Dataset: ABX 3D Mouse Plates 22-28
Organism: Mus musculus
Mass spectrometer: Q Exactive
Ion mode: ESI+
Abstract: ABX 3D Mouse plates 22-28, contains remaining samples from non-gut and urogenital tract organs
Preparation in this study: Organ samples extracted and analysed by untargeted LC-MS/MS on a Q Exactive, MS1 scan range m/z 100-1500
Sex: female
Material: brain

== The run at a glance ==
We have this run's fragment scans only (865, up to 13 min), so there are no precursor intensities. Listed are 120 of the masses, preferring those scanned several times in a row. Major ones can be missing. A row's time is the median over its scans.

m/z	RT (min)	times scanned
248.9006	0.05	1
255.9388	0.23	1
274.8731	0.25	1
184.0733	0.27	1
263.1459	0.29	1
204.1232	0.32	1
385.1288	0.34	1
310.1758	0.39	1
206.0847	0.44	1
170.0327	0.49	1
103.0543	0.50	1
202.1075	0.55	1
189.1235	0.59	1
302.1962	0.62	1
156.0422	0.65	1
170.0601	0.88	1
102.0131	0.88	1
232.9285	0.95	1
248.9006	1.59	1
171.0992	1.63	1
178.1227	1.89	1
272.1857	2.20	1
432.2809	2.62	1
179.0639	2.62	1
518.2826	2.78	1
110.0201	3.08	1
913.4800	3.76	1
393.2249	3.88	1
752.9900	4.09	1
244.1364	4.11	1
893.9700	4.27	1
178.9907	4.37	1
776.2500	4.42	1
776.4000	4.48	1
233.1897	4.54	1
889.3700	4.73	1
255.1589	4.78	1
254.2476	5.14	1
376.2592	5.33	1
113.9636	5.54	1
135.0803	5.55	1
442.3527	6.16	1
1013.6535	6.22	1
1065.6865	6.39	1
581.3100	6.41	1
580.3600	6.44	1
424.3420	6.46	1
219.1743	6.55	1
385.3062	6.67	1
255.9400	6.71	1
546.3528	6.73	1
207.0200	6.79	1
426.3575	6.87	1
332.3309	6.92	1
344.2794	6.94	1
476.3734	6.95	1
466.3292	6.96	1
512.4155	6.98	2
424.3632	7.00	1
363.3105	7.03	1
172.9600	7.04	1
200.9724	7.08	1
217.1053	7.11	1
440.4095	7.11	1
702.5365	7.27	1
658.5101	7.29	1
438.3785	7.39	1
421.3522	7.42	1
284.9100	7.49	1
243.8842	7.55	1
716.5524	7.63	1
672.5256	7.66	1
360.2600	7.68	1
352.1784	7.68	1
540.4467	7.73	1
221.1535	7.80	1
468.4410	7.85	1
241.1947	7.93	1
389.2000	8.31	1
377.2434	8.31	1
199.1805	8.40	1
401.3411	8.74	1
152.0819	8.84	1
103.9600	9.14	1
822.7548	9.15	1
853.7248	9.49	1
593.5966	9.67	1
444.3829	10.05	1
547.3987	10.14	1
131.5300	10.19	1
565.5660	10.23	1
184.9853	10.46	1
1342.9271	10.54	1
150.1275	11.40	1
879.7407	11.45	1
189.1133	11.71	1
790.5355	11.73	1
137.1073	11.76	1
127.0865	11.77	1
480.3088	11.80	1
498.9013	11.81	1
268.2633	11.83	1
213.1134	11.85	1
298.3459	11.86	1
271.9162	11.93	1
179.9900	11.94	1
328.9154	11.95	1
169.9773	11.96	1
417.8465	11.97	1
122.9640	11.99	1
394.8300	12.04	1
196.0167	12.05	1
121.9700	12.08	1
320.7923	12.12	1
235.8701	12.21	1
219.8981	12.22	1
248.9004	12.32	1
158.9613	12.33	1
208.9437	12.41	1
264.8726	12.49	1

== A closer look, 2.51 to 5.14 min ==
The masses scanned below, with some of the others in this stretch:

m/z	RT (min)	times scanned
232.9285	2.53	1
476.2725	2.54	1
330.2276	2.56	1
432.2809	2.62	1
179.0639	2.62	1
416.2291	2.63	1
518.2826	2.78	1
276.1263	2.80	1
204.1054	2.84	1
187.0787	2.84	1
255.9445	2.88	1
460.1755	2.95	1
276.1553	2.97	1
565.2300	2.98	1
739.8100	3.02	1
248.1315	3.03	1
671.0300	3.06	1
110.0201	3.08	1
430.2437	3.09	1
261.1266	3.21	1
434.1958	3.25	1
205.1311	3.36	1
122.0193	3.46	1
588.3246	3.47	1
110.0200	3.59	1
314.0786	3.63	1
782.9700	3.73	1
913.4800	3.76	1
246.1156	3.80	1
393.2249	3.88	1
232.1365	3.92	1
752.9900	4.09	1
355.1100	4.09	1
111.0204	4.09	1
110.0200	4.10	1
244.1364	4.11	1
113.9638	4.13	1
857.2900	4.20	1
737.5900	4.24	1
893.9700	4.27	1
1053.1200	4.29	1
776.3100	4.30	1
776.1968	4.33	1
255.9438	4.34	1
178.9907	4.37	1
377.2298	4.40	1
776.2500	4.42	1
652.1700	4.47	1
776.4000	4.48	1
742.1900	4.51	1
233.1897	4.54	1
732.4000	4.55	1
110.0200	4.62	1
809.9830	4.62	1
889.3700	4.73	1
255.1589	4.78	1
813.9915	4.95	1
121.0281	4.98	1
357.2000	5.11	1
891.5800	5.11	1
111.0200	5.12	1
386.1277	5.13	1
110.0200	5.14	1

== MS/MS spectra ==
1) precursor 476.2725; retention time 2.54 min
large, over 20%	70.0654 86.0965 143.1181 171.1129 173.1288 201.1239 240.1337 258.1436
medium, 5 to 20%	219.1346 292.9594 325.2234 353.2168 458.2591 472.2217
Ion C20H38N5O8+, likely [M+H]+ of C20H37N5O8; structure open. (p = 0.88).
Fragment ions:
  m/z 70.0654 C4H8N+
  m/z 86.0965 C5H12N+
  m/z 143.1181 C7H15N2O+
  m/z 171.1129 C8H15N2O2+
  m/z 173.1288 C8H17N2O2+
  m/z 201.1239 C9H17N2O3+
  m/z 219.1346 C9H19N2O4+
  m/z 240.1337 C11H18N3O3+
  m/z 353.2168 C16H33O8+

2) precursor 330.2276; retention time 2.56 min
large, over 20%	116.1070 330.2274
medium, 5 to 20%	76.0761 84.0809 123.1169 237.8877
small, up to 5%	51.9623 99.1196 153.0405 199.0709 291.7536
Ion C17H32NO5+, likely [M+H]+ of C17H31NO5; structure open. (p = 0.94). Likely class: Fatty Acyls.
Candidates for C17H31NO5 [M+H]+, with the chance of each:
  COCCN1C(C)(C)CC(OC(=O)CCCC(=O)O)CC1(C)C (in silico): 9%
  COCCN1C(C)(C)CC(OC(=O)CCC(=O)OC)CC1(C)C (in silico): 6%
  none of these: 85%
Fragment ions:
  m/z 76.0761 C3H10NO+
  m/z 84.0809 C5H10N+
  m/z 116.1070 C6H14NO+
  m/z 123.1169 C9H15+
  m/z 330.2274 C17H32NO5+ (precursor)

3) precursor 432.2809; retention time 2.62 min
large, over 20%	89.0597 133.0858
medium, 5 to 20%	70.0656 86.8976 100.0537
The ion is C18H42NO10+. (p = 0.91).
Fragment ions:
  m/z 70.0656 C4H8N+
  m/z 89.0597 C4H9O2+
  m/z 133.0858 C6H13O3+

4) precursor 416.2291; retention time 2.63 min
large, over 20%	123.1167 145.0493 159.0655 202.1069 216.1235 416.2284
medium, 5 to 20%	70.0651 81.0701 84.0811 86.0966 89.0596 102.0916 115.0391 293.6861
Ion C20H34NO8+, likely [M+H]+ of C20H33NO8; structure open. (p = 0.94).
Fragment ions:
  m/z 70.0651 C4H8N+
  m/z 81.0701 C6H9+
  m/z 84.0811 C5H10N+
  m/z 86.0966 C5H12N+
  m/z 89.0596 C4H9O2+
  m/z 102.0916 C5H12NO+
  m/z 115.0391 C5H7O3+
  m/z 123.1167 C9H15+
  m/z 145.0493 C6H9O4+
  m/z 159.0655 C7H11O4+
  m/z 202.1069 C9H16NO4+
  m/z 216.1235 C10H18NO4+
  m/z 416.2284 C20H34NO8+ (precursor)

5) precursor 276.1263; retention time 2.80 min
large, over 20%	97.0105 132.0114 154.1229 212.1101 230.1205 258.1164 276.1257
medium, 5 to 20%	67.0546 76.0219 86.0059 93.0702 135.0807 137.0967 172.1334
[M+H]+ of C12H21NO4S; best candidate, uncertain: 2-(7-carboxyheptyl)-1,3-thiazolidine-4-carboxylic acid, O=C(O)CCCCCCCC1NC(C(=O)O)CS1. (p = 0.52). Likely class: Carboxylic acids and derivatives.
Candidates for C12H21NO4S [M+H]+, with the chance of each:
  2-(7-carboxyheptyl)-1,3-thiazolidine-4-carboxylic acid, O=C(O)CCCCCCCC1NC(C(=O)O)CS1: 52%
  none of these: 48%
Fragment ions:
  m/z 67.0546 C5H7+
  m/z 76.0219 C2H6NS+
  m/z 86.0059 C3H4NS+
  m/z 93.0702 C7H9+
  m/z 97.0105 C5H5S+
  m/z 132.0114 C4H6NO2S+
  m/z 135.0807 C9H11O+
  m/z 137.0967 C9H13O+
  m/z 154.1229 C9H16NO+
  m/z 172.1334 C9H18NO2+
  m/z 212.1101 C11H18NOS+
  m/z 230.1205 C11H20NO2S+
  m/z 258.1164 C12H20NO3S+
  m/z 276.1257 C12H22NO4S+ (precursor)

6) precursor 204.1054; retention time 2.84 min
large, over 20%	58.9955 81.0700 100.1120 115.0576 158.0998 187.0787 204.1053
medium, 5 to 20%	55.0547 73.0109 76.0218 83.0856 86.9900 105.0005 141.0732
The ion is C9H18NO2S+. (p = 1.00). Likely class: Carboxylic acids and derivatives.
Fragment ions:
  m/z 55.0547 C4H7+
  m/z 58.9955 C2H3S+
  m/z 73.0109 C3H5S+
  m/z 76.0218 C2H6NS+
  m/z 81.0700 C6H9+
  m/z 83.0856 C6H11+
  m/z 86.9900 C3H3OS+
  m/z 100.1120 C6H14N+
  m/z 105.0005 C3H5O2S+
  m/z 115.0576 C6H11S+
  m/z 141.0732 C8H13S+
  m/z 158.0998 C8H16NS+
  m/z 187.0787 C9H15O2S+
  m/z 204.1053 C9H18NO2S+ (precursor)

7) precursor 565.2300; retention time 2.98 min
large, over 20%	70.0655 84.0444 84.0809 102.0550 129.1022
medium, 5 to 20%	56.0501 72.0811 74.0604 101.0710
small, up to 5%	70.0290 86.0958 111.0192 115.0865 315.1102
Level 4: C32H31F3N2O4 | [M+H]+.
Fragment ions:
  m/z 56.0501 C3H6N+
  m/z 70.0655 C4H8N+
  m/z 72.0811 C4H10N+
  m/z 74.0604 C3H8NO+
  m/z 84.0444 C4H6NO+
  m/z 84.0809 C5H10N+
  m/z 101.0710 C4H9N2O+
  m/z 102.0550 C4H8NO2+
  m/z 115.0865 C5H11N2O+
  m/z 129.1022 C6H13N2O+
  m/z 315.1102 C18H14F3N2+

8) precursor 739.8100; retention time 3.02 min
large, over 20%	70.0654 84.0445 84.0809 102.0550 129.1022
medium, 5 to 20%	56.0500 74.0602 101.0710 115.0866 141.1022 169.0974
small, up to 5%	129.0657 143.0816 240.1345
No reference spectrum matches. No formula scored well. Low-mass fragments fit 169.0974 C8H13N2O2+, 141.1022 C7H13N2O+, 129.1022 C6H13N2O+, 115.0866 C5H11N2O+, 102.0550 C4H8NO2+, 101.0710 C4H9N2O+, 84.0809 C5H10N+, 84.0445 C4H6NO+, 74.0602 C3H8NO+, 70.0654 C4H8N+, 56.0500 C3H6N+.

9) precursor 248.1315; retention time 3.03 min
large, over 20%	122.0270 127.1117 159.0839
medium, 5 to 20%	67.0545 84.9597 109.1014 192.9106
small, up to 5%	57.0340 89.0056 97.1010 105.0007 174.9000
Ion C11H22NO3S+, likely [M+H]+ of C11H21NO3S; structure open. (p = 0.99). Likely class: Carboxylic acids and derivatives.
Candidates for C11H21NO3S [M+H]+, with the chance of each:
  CCCCCC(=O)CCSCC(N)C(=O)O (in silico): 10%
  none of these: 90%
Fragment ions:
  m/z 57.0340 C3H5O+
  m/z 67.0545 C5H7+
  m/z 105.0007 C3H5O2S+
  m/z 109.1014 C8H13+
  m/z 122.0270 C3H8NO2S+
  m/z 127.1117 C8H15O+
  m/z 159.0839 C8H15OS+

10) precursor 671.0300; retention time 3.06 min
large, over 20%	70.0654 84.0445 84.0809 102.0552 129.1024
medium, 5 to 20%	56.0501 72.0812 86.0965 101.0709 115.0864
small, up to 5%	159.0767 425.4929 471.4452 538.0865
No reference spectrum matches. No formula scored well. Low-mass fragments fit 129.1024 C6H13N2O+, 115.0864 C5H11N2O+, 102.0552 C4H8NO2+, 101.0709 C4H9N2O+, 86.0965 C5H12N+, 84.0809 C5H10N+, 84.0445 C4H6NO+, 72.0812 C4H10N+, 70.0654 C4H8N+, 56.0501 C3H6N+.

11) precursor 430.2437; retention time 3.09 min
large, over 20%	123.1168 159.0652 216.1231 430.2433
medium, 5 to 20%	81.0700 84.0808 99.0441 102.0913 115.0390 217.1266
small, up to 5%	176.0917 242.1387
The ion is C21H36NO8+. (p = 0.99). Likely class: Carboxylic acids and derivatives.
Fragment ions:
  m/z 81.0700 C6H9+
  m/z 84.0808 C5H10N+
  m/z 99.0441 C5H7O2+
  m/z 102.0913 C5H12NO+
  m/z 115.0390 C5H7O3+
  m/z 123.1168 C9H15+
  m/z 159.0652 C7H11O4+
  m/z 176.0917 C7H14NO4+
  m/z 216.1231 C10H18NO4+
  m/z 430.2433 C21H36NO8+ (precursor)

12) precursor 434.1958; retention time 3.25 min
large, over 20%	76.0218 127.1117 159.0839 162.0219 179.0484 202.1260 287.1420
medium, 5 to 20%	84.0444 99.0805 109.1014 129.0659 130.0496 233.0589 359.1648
Ion C18H32N3O7S+, likely [M+H]+ of C18H31N3O7S; structure open. (p = 0.99). Likely class: Carboxylic acids and derivatives.
Candidates for C18H31N3O7S [M+H]+, with the chance of each:
  CCCCCC(=O)CCSCC(NC(=O)CCC(N)C(=O)O)C(=O)NCC(=O)O (in silico): 21%
  none of these: 79%
Fragment ions:
  m/z 76.0218 C2H6NS+
  m/z 84.0444 C4H6NO+
  m/z 99.0805 C6H11O+
  m/z 109.1014 C8H13+
  m/z 127.1117 C8H15O+
  m/z 129.0659 C5H9N2O2+
  m/z 130.0496 C5H8NO3+
  m/z 159.0839 C8H15OS+
  m/z 162.0219 C5H8NO3S+
  m/z 202.1260 C10H20NOS+
  m/z 287.1420 C13H23N2O3S+
  m/z 359.1648 C16H27N2O5S+

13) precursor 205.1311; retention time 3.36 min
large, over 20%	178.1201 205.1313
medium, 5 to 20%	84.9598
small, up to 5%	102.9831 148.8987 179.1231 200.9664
The ion is C10H18N2NaO+. A better scan would help confirm this. (p = 0.93).
Fragment ions:
  m/z 178.1201 C9H17NNaO+
  m/z 205.1313 C10H18N2NaO+ (precursor)

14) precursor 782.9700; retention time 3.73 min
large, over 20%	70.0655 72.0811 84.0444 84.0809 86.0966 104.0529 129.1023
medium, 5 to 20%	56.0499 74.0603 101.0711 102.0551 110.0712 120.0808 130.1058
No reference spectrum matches. No formula scored well. Low-mass fragments fit 129.1023 C6H13N2O+, 120.0808 C8H10N+, 110.0712 C5H8N3+, 102.0551 C4H8NO2+, 101.0711 C4H9N2O+, 86.0966 C5H12N+, 84.0809 C5H10N+, 84.0444 C4H6NO+, 74.0603 C3H8NO+, 72.0811 C4H10N+, 70.0655 C4H8N+, 56.0499 C3H6N+.

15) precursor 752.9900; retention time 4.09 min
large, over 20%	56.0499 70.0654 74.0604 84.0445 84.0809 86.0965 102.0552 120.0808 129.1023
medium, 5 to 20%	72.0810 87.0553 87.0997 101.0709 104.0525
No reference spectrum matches. No formula scored well. Low-mass fragments fit 129.1023 C6H13N2O+, 120.0808 C8H10N+, 102.0552 C4H8NO2+, 101.0709 C4H9N2O+, 87.0553 C3H7N2O+, 86.0965 C5H12N+, 84.0809 C5H10N+, 84.0445 C4H6NO+, 74.0604 C3H8NO+, 72.0810 C4H10N+, 70.0654 C4H8N+, 56.0499 C3H6N+.

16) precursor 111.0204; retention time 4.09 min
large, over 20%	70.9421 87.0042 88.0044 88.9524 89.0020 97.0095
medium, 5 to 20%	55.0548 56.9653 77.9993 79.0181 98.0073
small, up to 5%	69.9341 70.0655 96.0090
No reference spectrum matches. No formula scored well.

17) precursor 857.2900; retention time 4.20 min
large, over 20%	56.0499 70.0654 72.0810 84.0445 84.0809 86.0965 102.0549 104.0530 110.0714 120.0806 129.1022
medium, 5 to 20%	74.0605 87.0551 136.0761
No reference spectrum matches. No formula scored well. Low-mass fragments fit 136.0761 C8H10NO+, 129.1022 C6H13N2O+, 120.0806 C8H10N+, 110.0714 C5H8N3+, 102.0549 C4H8NO2+, 87.0551 C3H7N2O+, 86.0965 C5H12N+, 84.0809 C5H10N+, 84.0445 C4H6NO+, 74.0605 C3H8NO+, 72.0810 C4H10N+, 70.0654 C4H8N+, 56.0499 C3H6N+.

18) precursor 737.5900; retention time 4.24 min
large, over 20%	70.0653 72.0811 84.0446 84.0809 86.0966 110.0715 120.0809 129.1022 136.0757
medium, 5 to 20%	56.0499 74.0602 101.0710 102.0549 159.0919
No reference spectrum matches. Ranked ion formulas (unconfirmed): C39H81N2O10+, score 0.10. Low-mass fragments fit 159.0919 C10H11N2+, 136.0757 C8H10NO+, 129.1022 C6H13N2O+, 120.0809 C8H10N+, 110.0715 C5H8N3+, 102.0549 C4H8NO2+, 101.0710 C4H9N2O+, 86.0966 C5H12N+, 84.0809 C5H10N+, 84.0446 C4H6NO+, 74.0602 C3H8NO+, 72.0811 C4H10N+, 70.0653 C4H8N+, 56.0499 C3H6N+.

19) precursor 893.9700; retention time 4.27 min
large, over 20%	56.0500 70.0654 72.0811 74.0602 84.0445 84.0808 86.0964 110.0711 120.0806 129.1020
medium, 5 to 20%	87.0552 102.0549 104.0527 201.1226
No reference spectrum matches. No formula scored well. Low-mass fragments fit 129.1020 C6H13N2O+, 120.0806 C8H10N+, 110.0711 C5H8N3+, 102.0549 C4H8NO2+, 87.0552 C3H7N2O+, 86.0964 C5H12N+, 84.0808 C5H10N+, 84.0445 C4H6NO+, 74.0602 C3H8NO+, 72.0811 C4H10N+, 70.0654 C4H8N+, 56.0500 C3H6N+.

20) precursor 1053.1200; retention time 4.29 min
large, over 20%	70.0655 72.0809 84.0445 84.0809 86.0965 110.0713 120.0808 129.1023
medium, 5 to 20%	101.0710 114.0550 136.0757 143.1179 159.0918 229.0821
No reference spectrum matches. No formula scored well. Low-mass fragments fit 159.0918 C10H11N2+, 143.1179 C7H15N2O+, 136.0757 C8H10NO+, 129.1023 C6H13N2O+, 120.0808 C8H10N+, 114.0550 C5H8NO2+, 110.0713 C5H8N3+, 101.0710 C4H9N2O+, 86.0965 C5H12N+, 84.0809 C5H10N+, 84.0445 C4H6NO+, 72.0809 C4H10N+, 70.0655 C4H8N+.

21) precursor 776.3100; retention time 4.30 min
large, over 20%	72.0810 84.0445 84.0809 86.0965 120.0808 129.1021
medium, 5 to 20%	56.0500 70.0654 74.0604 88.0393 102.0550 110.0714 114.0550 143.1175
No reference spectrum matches. No formula scored well. Low-mass fragments fit 129.1021 C6H13N2O+, 120.0808 C8H10N+, 114.0550 C5H8NO2+, 110.0714 C5H8N3+, 102.0550 C4H8NO2+, 88.0393 C3H6NO2+, 86.0965 C5H12N+, 84.0809 C5H10N+, 84.0445 C4H6NO+, 74.0604 C3H8NO+, 72.0810 C4H10N+, 70.0654 C4H8N+, 56.0500 C3H6N+.

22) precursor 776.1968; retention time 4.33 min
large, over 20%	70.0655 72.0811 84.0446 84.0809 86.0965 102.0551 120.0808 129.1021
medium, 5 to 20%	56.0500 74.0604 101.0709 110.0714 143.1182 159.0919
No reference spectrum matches. No formula scored well. Low-mass fragments fit 159.0919 C10H11N2+, 143.1182 C7H15N2O+, 129.1021 C6H13N2O+, 120.0808 C8H10N+, 110.0714 C5H8N3+, 102.0551 C4H8NO2+, 101.0709 C4H9N2O+, 86.0965 C5H12N+, 84.0809 C5H10N+, 84.0446 C4H6NO+, 74.0604 C3H8NO+, 72.0811 C4H10N+, 70.0655 C4H8N+, 56.0500 C3H6N+.

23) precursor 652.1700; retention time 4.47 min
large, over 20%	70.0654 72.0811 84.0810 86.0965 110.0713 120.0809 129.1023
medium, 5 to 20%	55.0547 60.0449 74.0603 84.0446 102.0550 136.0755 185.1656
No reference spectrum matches. No formula scored well. Low-mass fragments fit 136.0755 C8H10NO+, 129.1023 C6H13N2O+, 120.0809 C8H10N+, 110.0713 C5H8N3+, 102.0550 C4H8NO2+, 86.0965 C5H12N+, 84.0810 C5H10N+, 84.0446 C4H6NO+, 74.0603 C3H8NO+, 72.0811 C4H10N+, 70.0654 C4H8N+, 60.0449 C2H6NO+, 55.0547 C4H7+.

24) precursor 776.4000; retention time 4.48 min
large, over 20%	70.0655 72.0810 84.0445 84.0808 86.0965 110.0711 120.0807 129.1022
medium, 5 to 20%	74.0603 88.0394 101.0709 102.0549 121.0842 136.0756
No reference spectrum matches. No formula scored well. Low-mass fragments fit 136.0756 C8H10NO+, 129.1022 C6H13N2O+, 120.0807 C8H10N+, 110.0711 C5H8N3+, 102.0549 C4H8NO2+, 101.0709 C4H9N2O+, 88.0394 C3H6NO2+, 86.0965 C5H12N+, 84.0808 C5H10N+, 84.0445 C4H6NO+, 74.0603 C3H8NO+, 72.0810 C4H10N+, 70.0655 C4H8N+.

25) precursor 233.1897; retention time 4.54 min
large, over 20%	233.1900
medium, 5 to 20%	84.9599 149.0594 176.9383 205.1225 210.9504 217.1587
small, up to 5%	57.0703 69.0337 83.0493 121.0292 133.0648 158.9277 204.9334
Best ion formula, uncertain: C16H25O+. The call may need more than this one scan.

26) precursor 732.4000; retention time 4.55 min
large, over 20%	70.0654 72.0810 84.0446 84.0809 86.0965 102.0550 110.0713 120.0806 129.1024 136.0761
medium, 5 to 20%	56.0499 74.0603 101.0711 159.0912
Best ion formula, uncertain: C34H54N9O9+. (p = 0.59).
Fragment ions:
  m/z 56.0499 C3H6N+
  m/z 70.0654 C4H8N+
  m/z 72.0810 C4H10N+
  m/z 74.0603 C3H8NO+
  m/z 84.0446 C4H6NO+
  m/z 84.0809 C5H10N+
  m/z 86.0965 C5H12N+
  m/z 101.0711 C4H9N2O+
  m/z 102.0550 C4H8NO2+
  m/z 110.0713 C5H8N3+
  m/z 120.0806 C8H10N+
  m/z 129.1024 C6H13N2O+
  m/z 136.0761 C8H10NO+
  m/z 159.0912 C10H11N2+

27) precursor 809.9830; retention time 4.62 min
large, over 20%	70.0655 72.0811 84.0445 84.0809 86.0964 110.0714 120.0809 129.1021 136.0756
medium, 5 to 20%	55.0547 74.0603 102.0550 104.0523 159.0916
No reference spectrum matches. No formula scored well. Low-mass fragments fit 159.0916 C10H11N2+, 136.0756 C8H10NO+, 129.1021 C6H13N2O+, 120.0809 C8H10N+, 110.0714 C5H8N3+, 102.0550 C4H8NO2+, 86.0964 C5H12N+, 84.0809 C5H10N+, 84.0445 C4H6NO+, 74.0603 C3H8NO+, 72.0811 C4H10N+, 70.0655 C4H8N+, 55.0547 C4H7+.

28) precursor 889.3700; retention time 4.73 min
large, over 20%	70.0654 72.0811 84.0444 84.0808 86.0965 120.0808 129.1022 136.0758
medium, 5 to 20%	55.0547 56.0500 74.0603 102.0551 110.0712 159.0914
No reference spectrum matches. No formula scored well. Low-mass fragments fit 159.0914 C10H11N2+, 136.0758 C8H10NO+, 129.1022 C6H13N2O+, 120.0808 C8H10N+, 110.0712 C5H8N3+, 102.0551 C4H8NO2+, 86.0965 C5H12N+, 84.0808 C5H10N+, 84.0444 C4H6NO+, 74.0603 C3H8NO+, 72.0811 C4H10N+, 70.0654 C4H8N+, 56.0500 C3H6N+, 55.0547 C4H7+.

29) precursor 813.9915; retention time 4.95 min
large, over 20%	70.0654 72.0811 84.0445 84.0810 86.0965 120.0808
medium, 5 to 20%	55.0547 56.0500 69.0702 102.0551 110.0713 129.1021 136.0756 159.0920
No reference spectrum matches. No formula scored well. Low-mass fragments fit 159.0920 C10H11N2+, 136.0756 C8H10NO+, 129.1021 C6H13N2O+, 120.0808 C8H10N+, 110.0713 C5H8N3+, 102.0551 C4H8NO2+, 86.0965 C5H12N+, 84.0810 C5H10N+, 84.0445 C4H6NO+, 72.0811 C4H10N+, 70.0654 C4H8N+, 69.0702 C5H9+, 56.0500 C3H6N+, 55.0547 C4H7+.

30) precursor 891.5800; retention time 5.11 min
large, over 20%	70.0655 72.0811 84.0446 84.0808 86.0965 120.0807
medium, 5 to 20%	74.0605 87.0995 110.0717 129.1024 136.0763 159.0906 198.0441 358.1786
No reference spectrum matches. No formula scored well. Low-mass fragments fit 136.0763 C8H10NO+, 129.1024 C6H13N2O+, 120.0807 C8H10N+, 86.0965 C5H12N+, 84.0808 C5H10N+, 84.0446 C4H6NO+, 74.0605 C3H8NO+, 72.0811 C4H10N+, 70.0655 C4H8N+.

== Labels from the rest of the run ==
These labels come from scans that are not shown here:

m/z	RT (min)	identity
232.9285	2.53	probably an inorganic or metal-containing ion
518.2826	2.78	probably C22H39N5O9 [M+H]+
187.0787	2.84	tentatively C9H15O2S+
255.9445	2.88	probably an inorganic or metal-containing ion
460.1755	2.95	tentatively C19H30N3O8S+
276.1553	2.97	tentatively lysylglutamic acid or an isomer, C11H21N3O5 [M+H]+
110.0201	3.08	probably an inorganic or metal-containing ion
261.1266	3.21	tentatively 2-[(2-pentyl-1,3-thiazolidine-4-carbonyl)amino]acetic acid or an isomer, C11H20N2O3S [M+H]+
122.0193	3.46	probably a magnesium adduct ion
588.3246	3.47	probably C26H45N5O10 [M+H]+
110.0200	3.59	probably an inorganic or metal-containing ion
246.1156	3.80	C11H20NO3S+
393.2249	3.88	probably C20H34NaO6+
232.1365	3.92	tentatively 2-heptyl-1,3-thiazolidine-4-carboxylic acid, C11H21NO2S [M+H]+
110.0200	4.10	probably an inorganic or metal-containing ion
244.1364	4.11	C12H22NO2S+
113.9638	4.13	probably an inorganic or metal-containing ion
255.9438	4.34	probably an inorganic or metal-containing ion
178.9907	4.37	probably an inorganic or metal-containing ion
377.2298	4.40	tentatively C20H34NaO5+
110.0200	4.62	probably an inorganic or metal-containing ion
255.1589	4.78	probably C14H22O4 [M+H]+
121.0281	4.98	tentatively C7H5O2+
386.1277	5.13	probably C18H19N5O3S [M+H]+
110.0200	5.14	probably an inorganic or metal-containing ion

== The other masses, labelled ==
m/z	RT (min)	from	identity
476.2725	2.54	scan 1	probably C20H37N5O8 [M+H]+
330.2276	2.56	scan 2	probably C17H31NO5 [M+H]+
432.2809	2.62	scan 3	C18H42NO10+
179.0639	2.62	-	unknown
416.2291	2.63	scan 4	probably C20H33NO8 [M+H]+
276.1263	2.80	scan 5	tentatively 2-(7-carboxyheptyl)-1,3-thiazolidine-4-carboxylic acid, C12H21NO4S [M+H]+
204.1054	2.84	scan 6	C9H18NO2S+
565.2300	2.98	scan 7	probably C32H31F3N2O4 [M+H]+
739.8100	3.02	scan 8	unknown
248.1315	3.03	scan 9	probably C11H21NO3S [M+H]+
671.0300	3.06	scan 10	unknown
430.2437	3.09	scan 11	C21H36NO8+
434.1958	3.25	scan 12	probably C18H31N3O7S [M+H]+
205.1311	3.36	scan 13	probably C10H18N2NaO+
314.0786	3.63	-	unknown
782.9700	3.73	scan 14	unknown
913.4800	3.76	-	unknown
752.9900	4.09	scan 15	unknown
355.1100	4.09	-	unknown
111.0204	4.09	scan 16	unknown
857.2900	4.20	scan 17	unknown
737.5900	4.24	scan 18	unknown
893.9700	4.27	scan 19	unknown
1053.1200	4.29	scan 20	unknown
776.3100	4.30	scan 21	unknown
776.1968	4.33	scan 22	unknown
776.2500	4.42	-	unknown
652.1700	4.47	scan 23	unknown
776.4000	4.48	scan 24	unknown
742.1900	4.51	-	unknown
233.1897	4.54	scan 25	tentatively C16H25O+
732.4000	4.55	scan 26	tentatively C34H54N9O9+
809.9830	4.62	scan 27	unknown
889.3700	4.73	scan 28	unknown
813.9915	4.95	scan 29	unknown
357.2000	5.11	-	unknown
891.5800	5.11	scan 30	unknown
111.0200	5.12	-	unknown